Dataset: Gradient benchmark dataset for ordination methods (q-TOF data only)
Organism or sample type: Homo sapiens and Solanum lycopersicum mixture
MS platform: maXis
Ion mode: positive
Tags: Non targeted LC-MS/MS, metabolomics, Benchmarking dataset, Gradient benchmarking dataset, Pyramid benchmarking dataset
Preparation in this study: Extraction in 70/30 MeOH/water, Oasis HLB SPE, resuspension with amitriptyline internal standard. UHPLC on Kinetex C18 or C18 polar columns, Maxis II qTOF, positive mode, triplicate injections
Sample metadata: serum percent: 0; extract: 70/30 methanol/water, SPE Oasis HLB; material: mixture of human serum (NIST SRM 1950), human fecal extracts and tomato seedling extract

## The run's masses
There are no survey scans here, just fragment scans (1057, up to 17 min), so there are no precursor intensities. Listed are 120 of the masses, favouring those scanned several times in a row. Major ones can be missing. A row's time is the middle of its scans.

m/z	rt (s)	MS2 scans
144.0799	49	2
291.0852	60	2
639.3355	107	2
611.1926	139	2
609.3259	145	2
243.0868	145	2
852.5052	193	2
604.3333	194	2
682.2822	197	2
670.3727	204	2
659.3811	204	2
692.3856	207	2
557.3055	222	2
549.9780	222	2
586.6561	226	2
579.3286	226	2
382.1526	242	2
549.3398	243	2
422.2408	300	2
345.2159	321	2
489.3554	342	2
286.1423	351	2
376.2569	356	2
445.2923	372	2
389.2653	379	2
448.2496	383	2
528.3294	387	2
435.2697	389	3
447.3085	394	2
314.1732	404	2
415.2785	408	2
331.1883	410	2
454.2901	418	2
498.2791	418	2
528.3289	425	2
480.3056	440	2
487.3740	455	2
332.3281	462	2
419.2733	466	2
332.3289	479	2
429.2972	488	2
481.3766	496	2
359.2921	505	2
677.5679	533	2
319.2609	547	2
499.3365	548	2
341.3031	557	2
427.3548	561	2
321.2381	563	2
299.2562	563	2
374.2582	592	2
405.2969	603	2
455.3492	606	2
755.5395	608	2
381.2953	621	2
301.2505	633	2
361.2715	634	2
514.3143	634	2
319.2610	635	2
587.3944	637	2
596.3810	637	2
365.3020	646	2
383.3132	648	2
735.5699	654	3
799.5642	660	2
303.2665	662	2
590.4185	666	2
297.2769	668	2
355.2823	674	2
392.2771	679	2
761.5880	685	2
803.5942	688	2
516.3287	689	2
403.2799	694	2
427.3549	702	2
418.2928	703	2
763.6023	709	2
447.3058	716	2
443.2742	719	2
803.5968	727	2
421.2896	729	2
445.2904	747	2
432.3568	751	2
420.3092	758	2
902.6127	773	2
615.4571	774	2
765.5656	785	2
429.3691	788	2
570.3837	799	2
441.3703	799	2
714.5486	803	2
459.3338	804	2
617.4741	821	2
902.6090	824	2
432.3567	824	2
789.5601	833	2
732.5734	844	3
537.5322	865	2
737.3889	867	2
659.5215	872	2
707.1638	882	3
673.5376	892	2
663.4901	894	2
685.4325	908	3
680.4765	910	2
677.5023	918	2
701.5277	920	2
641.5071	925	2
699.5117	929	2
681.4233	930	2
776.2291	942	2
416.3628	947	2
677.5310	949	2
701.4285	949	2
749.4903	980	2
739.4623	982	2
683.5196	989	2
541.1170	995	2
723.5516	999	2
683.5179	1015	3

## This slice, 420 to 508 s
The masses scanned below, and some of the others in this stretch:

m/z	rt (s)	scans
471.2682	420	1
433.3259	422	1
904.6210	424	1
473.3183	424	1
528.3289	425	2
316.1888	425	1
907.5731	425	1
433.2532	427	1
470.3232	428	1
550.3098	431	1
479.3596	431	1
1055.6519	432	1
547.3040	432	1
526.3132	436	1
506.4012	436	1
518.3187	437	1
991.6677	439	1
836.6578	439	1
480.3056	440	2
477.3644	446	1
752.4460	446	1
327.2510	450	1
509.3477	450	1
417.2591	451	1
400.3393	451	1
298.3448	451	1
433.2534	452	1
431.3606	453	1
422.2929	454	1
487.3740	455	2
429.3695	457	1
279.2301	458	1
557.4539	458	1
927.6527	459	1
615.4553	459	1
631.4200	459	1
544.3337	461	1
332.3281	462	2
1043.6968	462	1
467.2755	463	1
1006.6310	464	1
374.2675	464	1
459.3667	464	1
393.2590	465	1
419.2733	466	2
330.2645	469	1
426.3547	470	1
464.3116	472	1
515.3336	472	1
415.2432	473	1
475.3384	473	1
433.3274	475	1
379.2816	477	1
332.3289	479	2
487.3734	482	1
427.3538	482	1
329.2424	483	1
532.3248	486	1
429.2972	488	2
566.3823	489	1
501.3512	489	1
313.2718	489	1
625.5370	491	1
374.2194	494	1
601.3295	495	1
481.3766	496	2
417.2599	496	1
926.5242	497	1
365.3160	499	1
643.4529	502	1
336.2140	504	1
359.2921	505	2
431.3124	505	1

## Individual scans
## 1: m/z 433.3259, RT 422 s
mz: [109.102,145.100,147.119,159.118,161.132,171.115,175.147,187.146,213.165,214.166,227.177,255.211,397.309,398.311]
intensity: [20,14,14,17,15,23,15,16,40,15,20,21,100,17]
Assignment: Fragments with one fitting formula: 161.132 C12H17+, 109.102 C8H13+.

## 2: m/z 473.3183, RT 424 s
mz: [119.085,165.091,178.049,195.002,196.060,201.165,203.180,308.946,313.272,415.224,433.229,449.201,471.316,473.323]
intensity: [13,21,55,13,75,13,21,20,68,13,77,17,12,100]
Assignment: Fragments with one fitting formula: 165.091 C10H13O2+, 119.085 C9H11+.

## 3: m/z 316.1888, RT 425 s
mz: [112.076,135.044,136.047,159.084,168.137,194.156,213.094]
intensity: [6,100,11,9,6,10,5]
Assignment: Ion formula probably C19H26NO3+. This scan alone may not settle the call. Confidence 0.83.
Peak formulas, by exact mass:
m/z 135.044 C8H7O2+
m/z 112.076 C6H10NO+

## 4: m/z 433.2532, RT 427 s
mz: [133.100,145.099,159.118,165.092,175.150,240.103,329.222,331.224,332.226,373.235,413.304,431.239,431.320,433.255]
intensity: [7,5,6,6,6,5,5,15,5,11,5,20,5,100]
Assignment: Ion formula probably C23H38NaO6+.

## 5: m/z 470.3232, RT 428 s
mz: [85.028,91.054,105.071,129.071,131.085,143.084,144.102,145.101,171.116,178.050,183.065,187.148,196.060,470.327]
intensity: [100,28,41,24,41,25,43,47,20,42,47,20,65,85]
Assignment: Ion formula C29H44NO4+; adduct and structure open. Confidence 0.98.
Peak formulas, by exact mass:
m/z 470.327 precursor
m/z 196.060 C9H10NO4+
m/z 187.148 C14H19+
m/z 183.065 C9H11O4+
m/z 178.050 C9H8NO3+
m/z 171.116 C13H15+
m/z 145.101 C11H13+
m/z 144.102 C7H14NO2+
m/z 131.085 C10H11+
m/z 105.071 C8H9+
m/z 91.054 C7H7+
m/z 85.028 C4H5O2+

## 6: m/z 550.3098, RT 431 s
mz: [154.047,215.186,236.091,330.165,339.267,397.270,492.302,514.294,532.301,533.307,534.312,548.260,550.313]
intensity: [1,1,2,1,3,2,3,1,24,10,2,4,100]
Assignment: Likely formula C31H45NO6 ([M+Na]+, ion C31H45NNaO6+). Confidence 0.78.
Peak formulas, by exact mass:
m/z 550.313 precursor
m/z 532.301 C31H43NNaO5+ (loss of H2O)
m/z 397.270 C24H38NaO3+
m/z 339.267 C24H35O+
m/z 330.165 C17H25NNaO4+
m/z 236.091 C12H14NO4+
m/z 154.047 C5H9NNaO3+

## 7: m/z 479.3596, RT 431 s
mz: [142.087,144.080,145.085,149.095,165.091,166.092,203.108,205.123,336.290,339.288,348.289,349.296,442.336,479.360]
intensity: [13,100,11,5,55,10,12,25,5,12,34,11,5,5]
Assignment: Fragments with one fitting formula: 165.091 C10H13O2+, 144.080 C10H10N+.

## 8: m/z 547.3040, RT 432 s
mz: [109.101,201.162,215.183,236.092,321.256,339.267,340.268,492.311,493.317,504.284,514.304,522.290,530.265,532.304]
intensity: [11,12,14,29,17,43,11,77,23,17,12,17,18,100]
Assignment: Fragments with one fitting formula: 109.101 C8H13+.

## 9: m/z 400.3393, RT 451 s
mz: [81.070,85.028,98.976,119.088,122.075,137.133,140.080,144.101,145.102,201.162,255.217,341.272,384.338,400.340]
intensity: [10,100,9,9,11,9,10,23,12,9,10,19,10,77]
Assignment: Ion formula C23H46NO4+; adduct and structure open. Confidence 1.00. Class: Fatty Acyls.
Peak formulas, by exact mass:
m/z 400.340 precursor
m/z 144.101 C7H14NO2+
m/z 137.133 C10H17+
m/z 85.028 C4H5O2+
m/z 81.070 C6H9+

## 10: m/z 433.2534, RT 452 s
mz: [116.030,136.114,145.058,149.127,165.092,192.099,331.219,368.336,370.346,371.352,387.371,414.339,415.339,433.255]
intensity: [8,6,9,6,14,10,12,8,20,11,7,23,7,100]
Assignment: Ion formula probably C23H38NaO6+. This scan alone may not settle the call.

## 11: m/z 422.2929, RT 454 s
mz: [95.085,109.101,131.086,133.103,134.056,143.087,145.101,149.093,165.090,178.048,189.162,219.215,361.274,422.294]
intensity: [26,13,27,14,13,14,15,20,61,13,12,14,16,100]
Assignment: Losses from the precursor: C8H13NO5 to 219.215. Fragments with one fitting formula: 145.101 C11H13+, 109.101 C8H13+, 95.085 C7H11+.

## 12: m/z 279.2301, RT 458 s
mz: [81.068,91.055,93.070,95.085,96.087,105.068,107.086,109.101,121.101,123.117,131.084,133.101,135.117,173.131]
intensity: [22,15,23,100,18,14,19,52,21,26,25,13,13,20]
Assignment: Ion formula C18H31O2+; adduct and structure open. Confidence 1.00. Class: Fatty Acyls.
Peak formulas, by exact mass:
m/z 135.117 C10H15+
m/z 133.101 C10H13+
m/z 123.117 C9H15+
m/z 121.101 C9H13+
m/z 109.101 C8H13+
m/z 107.086 C8H11+
m/z 95.085 C7H11+
m/z 93.070 C7H9+
m/z 91.055 C7H7+

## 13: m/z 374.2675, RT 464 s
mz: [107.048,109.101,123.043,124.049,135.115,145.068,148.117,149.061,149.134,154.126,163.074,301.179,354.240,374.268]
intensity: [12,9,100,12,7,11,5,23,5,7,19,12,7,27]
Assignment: Ion formula probably C23H36NO3+. This scan alone may not settle the call. Confidence 0.84.
Peak formulas, by exact mass:
m/z 374.268 precursor
m/z 301.179 C19H25O3+ (loss of C4H11N)
m/z 123.043 C7H7O2+
m/z 109.101 C8H13+

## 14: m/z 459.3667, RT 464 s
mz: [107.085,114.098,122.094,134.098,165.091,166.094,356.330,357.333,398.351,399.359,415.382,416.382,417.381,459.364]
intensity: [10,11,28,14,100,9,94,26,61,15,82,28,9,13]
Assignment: Fragments with one fitting formula: 165.091 C10H13O2+, 107.085 C8H11+.

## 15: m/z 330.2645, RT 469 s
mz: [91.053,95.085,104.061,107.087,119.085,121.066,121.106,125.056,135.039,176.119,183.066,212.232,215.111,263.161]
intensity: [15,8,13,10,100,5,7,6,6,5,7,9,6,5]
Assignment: Fragments with one fitting formula: 119.085 C9H11+, 95.085 C7H11+, 91.053 C7H7+.

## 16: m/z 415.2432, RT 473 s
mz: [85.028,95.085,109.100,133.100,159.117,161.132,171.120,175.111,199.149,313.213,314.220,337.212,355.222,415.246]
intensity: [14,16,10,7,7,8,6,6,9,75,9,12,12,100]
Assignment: Ion formula probably C23H36NaO5+. Confidence 0.65.
Peak formulas, by exact mass:
m/z 415.246 precursor
m/z 337.212 C21H30NaO2+ (loss of C2H6O3)
m/z 314.220 C19H31NaO2+•
m/z 313.213 C19H30NaO2+
m/z 175.111 C12H15O+
m/z 161.132 C12H17+
m/z 159.117 C12H15+
m/z 133.100 C10H13+
m/z 95.085 C7H11+
m/z 85.028 C4H5O2+

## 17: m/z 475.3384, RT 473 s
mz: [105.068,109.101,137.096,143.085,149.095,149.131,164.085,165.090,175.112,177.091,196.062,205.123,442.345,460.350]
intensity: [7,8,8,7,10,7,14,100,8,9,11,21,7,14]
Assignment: Ion formula probably C29H47O5+. Confidence 0.80.
Peak formulas, by exact mass:
m/z 177.091 C11H13O2+
m/z 175.112 C12H15O+
m/z 165.090 C10H13O2+
m/z 149.095 C10H13O+
m/z 143.085 C11H11+
m/z 137.096 C9H13O+
m/z 109.101 C8H13+

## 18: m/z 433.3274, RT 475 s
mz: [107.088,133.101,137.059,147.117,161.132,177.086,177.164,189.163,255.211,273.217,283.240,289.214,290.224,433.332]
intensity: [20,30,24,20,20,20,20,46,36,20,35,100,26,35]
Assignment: Ion formula probably C27H45O4+. This scan alone may not settle the call.

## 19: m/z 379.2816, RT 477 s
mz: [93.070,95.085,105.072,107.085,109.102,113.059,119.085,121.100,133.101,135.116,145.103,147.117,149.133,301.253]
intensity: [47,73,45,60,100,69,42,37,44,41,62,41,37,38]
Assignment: Ion formula C23H39O4+; adduct and structure open. This scan alone may not settle the call. Confidence 0.98.
Peak formulas, by exact mass:
m/z 301.253 C21H33O+ (loss of C2H6O3)
m/z 147.117 C11H15+
m/z 135.116 C10H15+
m/z 133.101 C10H13+
m/z 119.085 C9H11+
m/z 113.059 C6H9O2+
m/z 109.102 C8H13+
m/z 107.085 C8H11+
m/z 95.085 C7H11+
m/z 93.070 C7H9+

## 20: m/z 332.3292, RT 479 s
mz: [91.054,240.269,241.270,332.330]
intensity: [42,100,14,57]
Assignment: [M]+ of C23H42N; a weak lead is dodecyl-[(4-ethylphenyl)methyl]-dimethylazanium, CCCCCCCCCCCC[N+](C)(C)Cc1ccc(CC)cc1 or something close to it. This scan alone may not settle the call. Confidence 0.54.
Peak formulas, by exact mass:
m/z 332.330 precursor
m/z 240.269 C16H34N+ (loss of C7H8)
m/z 91.054 C7H7+

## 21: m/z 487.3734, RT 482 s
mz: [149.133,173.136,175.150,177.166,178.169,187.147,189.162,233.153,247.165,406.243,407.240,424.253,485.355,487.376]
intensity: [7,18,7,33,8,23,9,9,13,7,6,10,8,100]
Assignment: Ion formula probably C31H51O4+. This scan alone may not settle the call.

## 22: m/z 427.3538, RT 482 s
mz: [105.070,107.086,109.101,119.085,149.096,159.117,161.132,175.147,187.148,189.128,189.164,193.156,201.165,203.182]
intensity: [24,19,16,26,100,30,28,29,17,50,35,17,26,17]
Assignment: Likely formula C29H46O2 ([M+H]+, ion C29H47O2+). Confidence 0.81.
Peak formulas, by exact mass:
m/z 189.164 C14H21+
m/z 187.148 C14H19+
m/z 175.147 C13H19+
m/z 161.132 C12H17+
m/z 159.117 C12H15+
m/z 149.096 C10H13O+
m/z 119.085 C9H11+
m/z 109.101 C8H13+
m/z 107.086 C8H11+
m/z 105.070 C8H9+

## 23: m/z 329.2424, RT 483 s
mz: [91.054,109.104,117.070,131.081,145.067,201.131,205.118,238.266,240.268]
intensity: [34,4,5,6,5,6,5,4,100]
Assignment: Ion formula probably C20H34NaO2+. This ion alone may not settle the call. Much of the strong signal is not assigned to this ion.

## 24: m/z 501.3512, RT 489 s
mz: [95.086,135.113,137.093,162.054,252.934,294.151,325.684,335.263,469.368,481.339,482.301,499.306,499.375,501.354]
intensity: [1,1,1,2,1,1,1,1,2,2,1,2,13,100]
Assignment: Ion formula probably C29H50NaO5+. This ion alone may not settle the call.

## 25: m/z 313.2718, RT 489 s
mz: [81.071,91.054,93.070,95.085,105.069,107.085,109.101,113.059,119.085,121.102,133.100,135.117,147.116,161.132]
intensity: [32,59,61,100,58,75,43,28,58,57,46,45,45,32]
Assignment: Likely formula C19H36O3 ([M+H]+, ion C19H37O3+). Confidence 0.84.
Peak formulas, by exact mass:
m/z 161.132 C12H17+
m/z 147.116 C11H15+
m/z 135.117 C10H15+
m/z 133.100 C10H13+
m/z 121.102 C9H13+
m/z 119.085 C9H11+
m/z 113.059 C6H9O2+
m/z 109.101 C8H13+
m/z 107.085 C8H11+
m/z 105.069 C8H9+
m/z 95.085 C7H11+
m/z 93.070 C7H9+
m/z 91.054 C7H7+

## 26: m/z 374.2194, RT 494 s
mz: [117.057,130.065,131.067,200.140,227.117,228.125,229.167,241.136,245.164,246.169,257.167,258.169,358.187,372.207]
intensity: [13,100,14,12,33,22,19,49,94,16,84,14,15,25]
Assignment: Fragments with one fitting formula: 130.065 C9H8N+. Often a marker: 130.065 (indole methylene); isomers are possible.

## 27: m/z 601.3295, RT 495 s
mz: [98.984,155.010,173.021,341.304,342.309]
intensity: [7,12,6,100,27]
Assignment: Likely the lipid LPI 18:0 (C27H53O12P, [M+H]+). This scan alone may not settle the call. Confidence 0.72.
Peak formulas, by exact mass:
m/z 341.304 C21H41O3+
m/z 173.021 C3H10O6P+
m/z 155.010 C3H8O5P+
m/z 98.984 H4O4P+

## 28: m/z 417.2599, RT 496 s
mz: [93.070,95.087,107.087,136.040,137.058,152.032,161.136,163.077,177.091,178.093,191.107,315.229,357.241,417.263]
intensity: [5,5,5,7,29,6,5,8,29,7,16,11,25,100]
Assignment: Ion formula probably C23H38NaO5+. This scan alone may not settle the call.

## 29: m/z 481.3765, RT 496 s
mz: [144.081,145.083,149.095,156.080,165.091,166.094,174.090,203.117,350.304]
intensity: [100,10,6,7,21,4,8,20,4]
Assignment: Likely formula C31H48N2O2 ([M+H]+, ion C31H49N2O2+). Confidence 0.85.
Peak formulas, by exact mass:
m/z 350.304 C22H40NO2+
m/z 203.117 C12H15N2O+
m/z 174.090 C11H12NO+
m/z 165.091 C10H13O2+
m/z 156.080 C11H10N+
m/z 149.095 C10H13O+
m/z 144.081 C10H10N+

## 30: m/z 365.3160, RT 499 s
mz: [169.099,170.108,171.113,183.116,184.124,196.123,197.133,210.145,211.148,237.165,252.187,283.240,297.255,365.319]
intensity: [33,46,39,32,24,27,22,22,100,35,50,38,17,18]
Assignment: Losses from the precursor: C5H8 to 297.255.

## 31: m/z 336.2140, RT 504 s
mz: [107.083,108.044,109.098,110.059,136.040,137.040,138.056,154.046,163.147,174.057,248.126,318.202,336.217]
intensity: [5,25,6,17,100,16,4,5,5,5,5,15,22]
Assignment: Ion formula probably C19H30NO4+. This scan alone may not settle the call. Confidence 0.70.
Peak formulas, by exact mass:
m/z 336.217 precursor
m/z 136.040 C7H6NO2+
m/z 108.044 C6H6NO+
Ranked candidates for C19H29NO4 [M+H]+:
5-(dodecanoylamino)-2-hydroxybenzoic acid, CCCCCCCCCCCC(=O)Nc1ccc(O)c(C(=O)O)c1: 0.45
other: 0.55

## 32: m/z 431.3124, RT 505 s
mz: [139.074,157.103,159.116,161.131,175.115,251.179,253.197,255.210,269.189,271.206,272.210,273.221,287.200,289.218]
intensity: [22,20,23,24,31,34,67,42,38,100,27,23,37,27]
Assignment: Ion formula C27H43O4+; adduct and structure open. This scan alone may not settle the call. Confidence 0.97.
Peak formulas, by exact mass:
m/z 287.200 C19H27O2+
m/z 273.221 C19H29O+
m/z 271.206 C19H27O+
m/z 269.189 C19H25O+
m/z 255.210 C19H27+
m/z 159.116 C12H15+
m/z 139.074 C8H11O2+

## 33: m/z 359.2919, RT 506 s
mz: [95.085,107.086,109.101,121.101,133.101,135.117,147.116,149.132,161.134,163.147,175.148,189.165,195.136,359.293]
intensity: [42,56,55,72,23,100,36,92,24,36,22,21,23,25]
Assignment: [M+H-H2O]+ of C24H40O3; a weak lead is Lithocholic acid, CC(CCC(=O)O)C1CCC2C3CCC4CC(O)CCC4(C)C3CCC12C or something close to it. Confidence 0.54. Class: Steroids and steroid derivatives.
Peak formulas, by exact mass:
m/z 359.293 precursor
m/z 175.148 C13H19+
m/z 163.147 C12H19+
m/z 149.132 C11H17+
m/z 147.116 C11H15+
m/z 135.117 C10H15+
m/z 133.101 C10H13+
m/z 121.101 C9H13+
m/z 109.101 C8H13+
m/z 107.086 C8H11+
m/z 95.085 C7H11+
Ranked candidates for C24H40O3 [M+H-H2O]+:
Lithocholic acid, CC(CCC(=O)O)C1CCC2C3CCC4CC(O)CCC4(C)C3CCC12C: 0.48
CC(CCC(=O)O)C1CCC2C3CCC4CCCC(O)C4(C)C3CCC12C: 0.04
CC(CCC1CCC2C3CCC4CC(O)CCC4(C)C3CCC12C)C(=O)O: 0.03
other: 0.45

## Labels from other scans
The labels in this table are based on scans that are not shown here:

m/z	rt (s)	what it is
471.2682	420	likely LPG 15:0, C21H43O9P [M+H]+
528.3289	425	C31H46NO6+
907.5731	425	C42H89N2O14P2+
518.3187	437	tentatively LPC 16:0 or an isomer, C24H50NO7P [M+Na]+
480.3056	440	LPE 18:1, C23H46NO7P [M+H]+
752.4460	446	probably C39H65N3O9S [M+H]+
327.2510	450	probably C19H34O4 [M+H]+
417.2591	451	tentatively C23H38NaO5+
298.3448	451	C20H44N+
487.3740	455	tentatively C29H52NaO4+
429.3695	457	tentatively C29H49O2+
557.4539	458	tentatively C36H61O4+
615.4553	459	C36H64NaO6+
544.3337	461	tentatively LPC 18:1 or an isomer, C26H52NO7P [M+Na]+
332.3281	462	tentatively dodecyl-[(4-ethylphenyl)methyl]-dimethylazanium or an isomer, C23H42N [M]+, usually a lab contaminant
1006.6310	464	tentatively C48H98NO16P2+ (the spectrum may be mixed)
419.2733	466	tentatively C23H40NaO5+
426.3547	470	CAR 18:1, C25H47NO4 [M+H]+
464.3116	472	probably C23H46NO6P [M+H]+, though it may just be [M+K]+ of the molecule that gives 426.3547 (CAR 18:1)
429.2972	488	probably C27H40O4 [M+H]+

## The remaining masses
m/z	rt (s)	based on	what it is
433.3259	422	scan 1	not assigned
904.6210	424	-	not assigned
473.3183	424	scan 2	not assigned
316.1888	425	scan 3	tentatively C19H26NO3+
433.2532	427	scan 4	tentatively C23H38NaO6+
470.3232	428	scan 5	C29H44NO4+
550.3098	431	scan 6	probably C31H45NO6 [M+Na]+
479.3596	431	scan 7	not assigned
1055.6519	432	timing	probably [2M+H]+ of the molecule that gives 550.3098 (C31H45NO6)
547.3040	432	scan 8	not assigned
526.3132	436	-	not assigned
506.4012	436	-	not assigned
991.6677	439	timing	probably [2M+H]+ of the molecule that gives 518.3187 (tentatively LPC 16:0 or an isomer)
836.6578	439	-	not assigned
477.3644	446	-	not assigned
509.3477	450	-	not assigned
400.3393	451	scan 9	C23H46NO4+
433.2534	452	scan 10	tentatively C23H38NaO6+
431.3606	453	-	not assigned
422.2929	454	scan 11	not assigned
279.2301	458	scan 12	C18H31O2+
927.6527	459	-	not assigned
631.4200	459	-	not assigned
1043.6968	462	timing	probably [2M+H]+ of the molecule that gives 544.3337 (tentatively LPC 18:1 or an isomer)
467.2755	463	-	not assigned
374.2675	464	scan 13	tentatively C23H36NO3+
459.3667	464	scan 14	not assigned
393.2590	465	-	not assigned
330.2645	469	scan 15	not assigned
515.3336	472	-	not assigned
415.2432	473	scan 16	tentatively C23H36NaO5+
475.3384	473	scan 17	tentatively C29H47O5+
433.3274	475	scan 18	tentatively C27H45O4+
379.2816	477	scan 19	probably C23H39O4+
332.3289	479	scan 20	tentatively dodecyl-[(4-ethylphenyl)methyl]-dimethylazanium or an isomer, C23H42N [M]+, usually a lab contaminant
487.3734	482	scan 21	tentatively C31H51O4+
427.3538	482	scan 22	probably C29H46O2 [M+H]+
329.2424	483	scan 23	tentatively C20H34NaO2+ (the spectrum may be mixed)
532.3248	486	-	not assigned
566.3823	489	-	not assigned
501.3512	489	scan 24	tentatively C29H50NaO5+
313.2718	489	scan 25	probably C19H36O3 [M+H]+
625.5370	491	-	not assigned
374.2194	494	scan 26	not assigned
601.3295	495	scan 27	likely LPI 18:0, C27H53O12P [M+H]+
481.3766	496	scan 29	probably C31H48N2O2 [M+H]+
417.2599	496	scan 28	tentatively C23H38NaO5+
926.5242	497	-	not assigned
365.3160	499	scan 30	not assigned
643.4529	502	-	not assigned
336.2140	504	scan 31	tentatively C19H30NO4+
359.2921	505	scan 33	tentatively Lithocholic acid or an isomer, C24H40O3 [M+H-H2O]+
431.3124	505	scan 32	probably C27H43O4+

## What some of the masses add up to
- At 431 s, 2 masses probably come from one molecule, C31H45NO6: 550.3098 [M+Na]+ and 1055.6519 [2M+H]+.
- At 437 s, 2 masses probably come from one molecule, tentatively LPC 16:0 or an isomer (C24H50NO7P): 518.3187 [M+Na]+ and 991.6677 [2M+H]+.
- At 461 s, 2 masses probably come from one molecule, tentatively LPC 18:1 or an isomer (C26H52NO7P): 544.3337 [M+Na]+ and 1043.6968 [2M+H]+.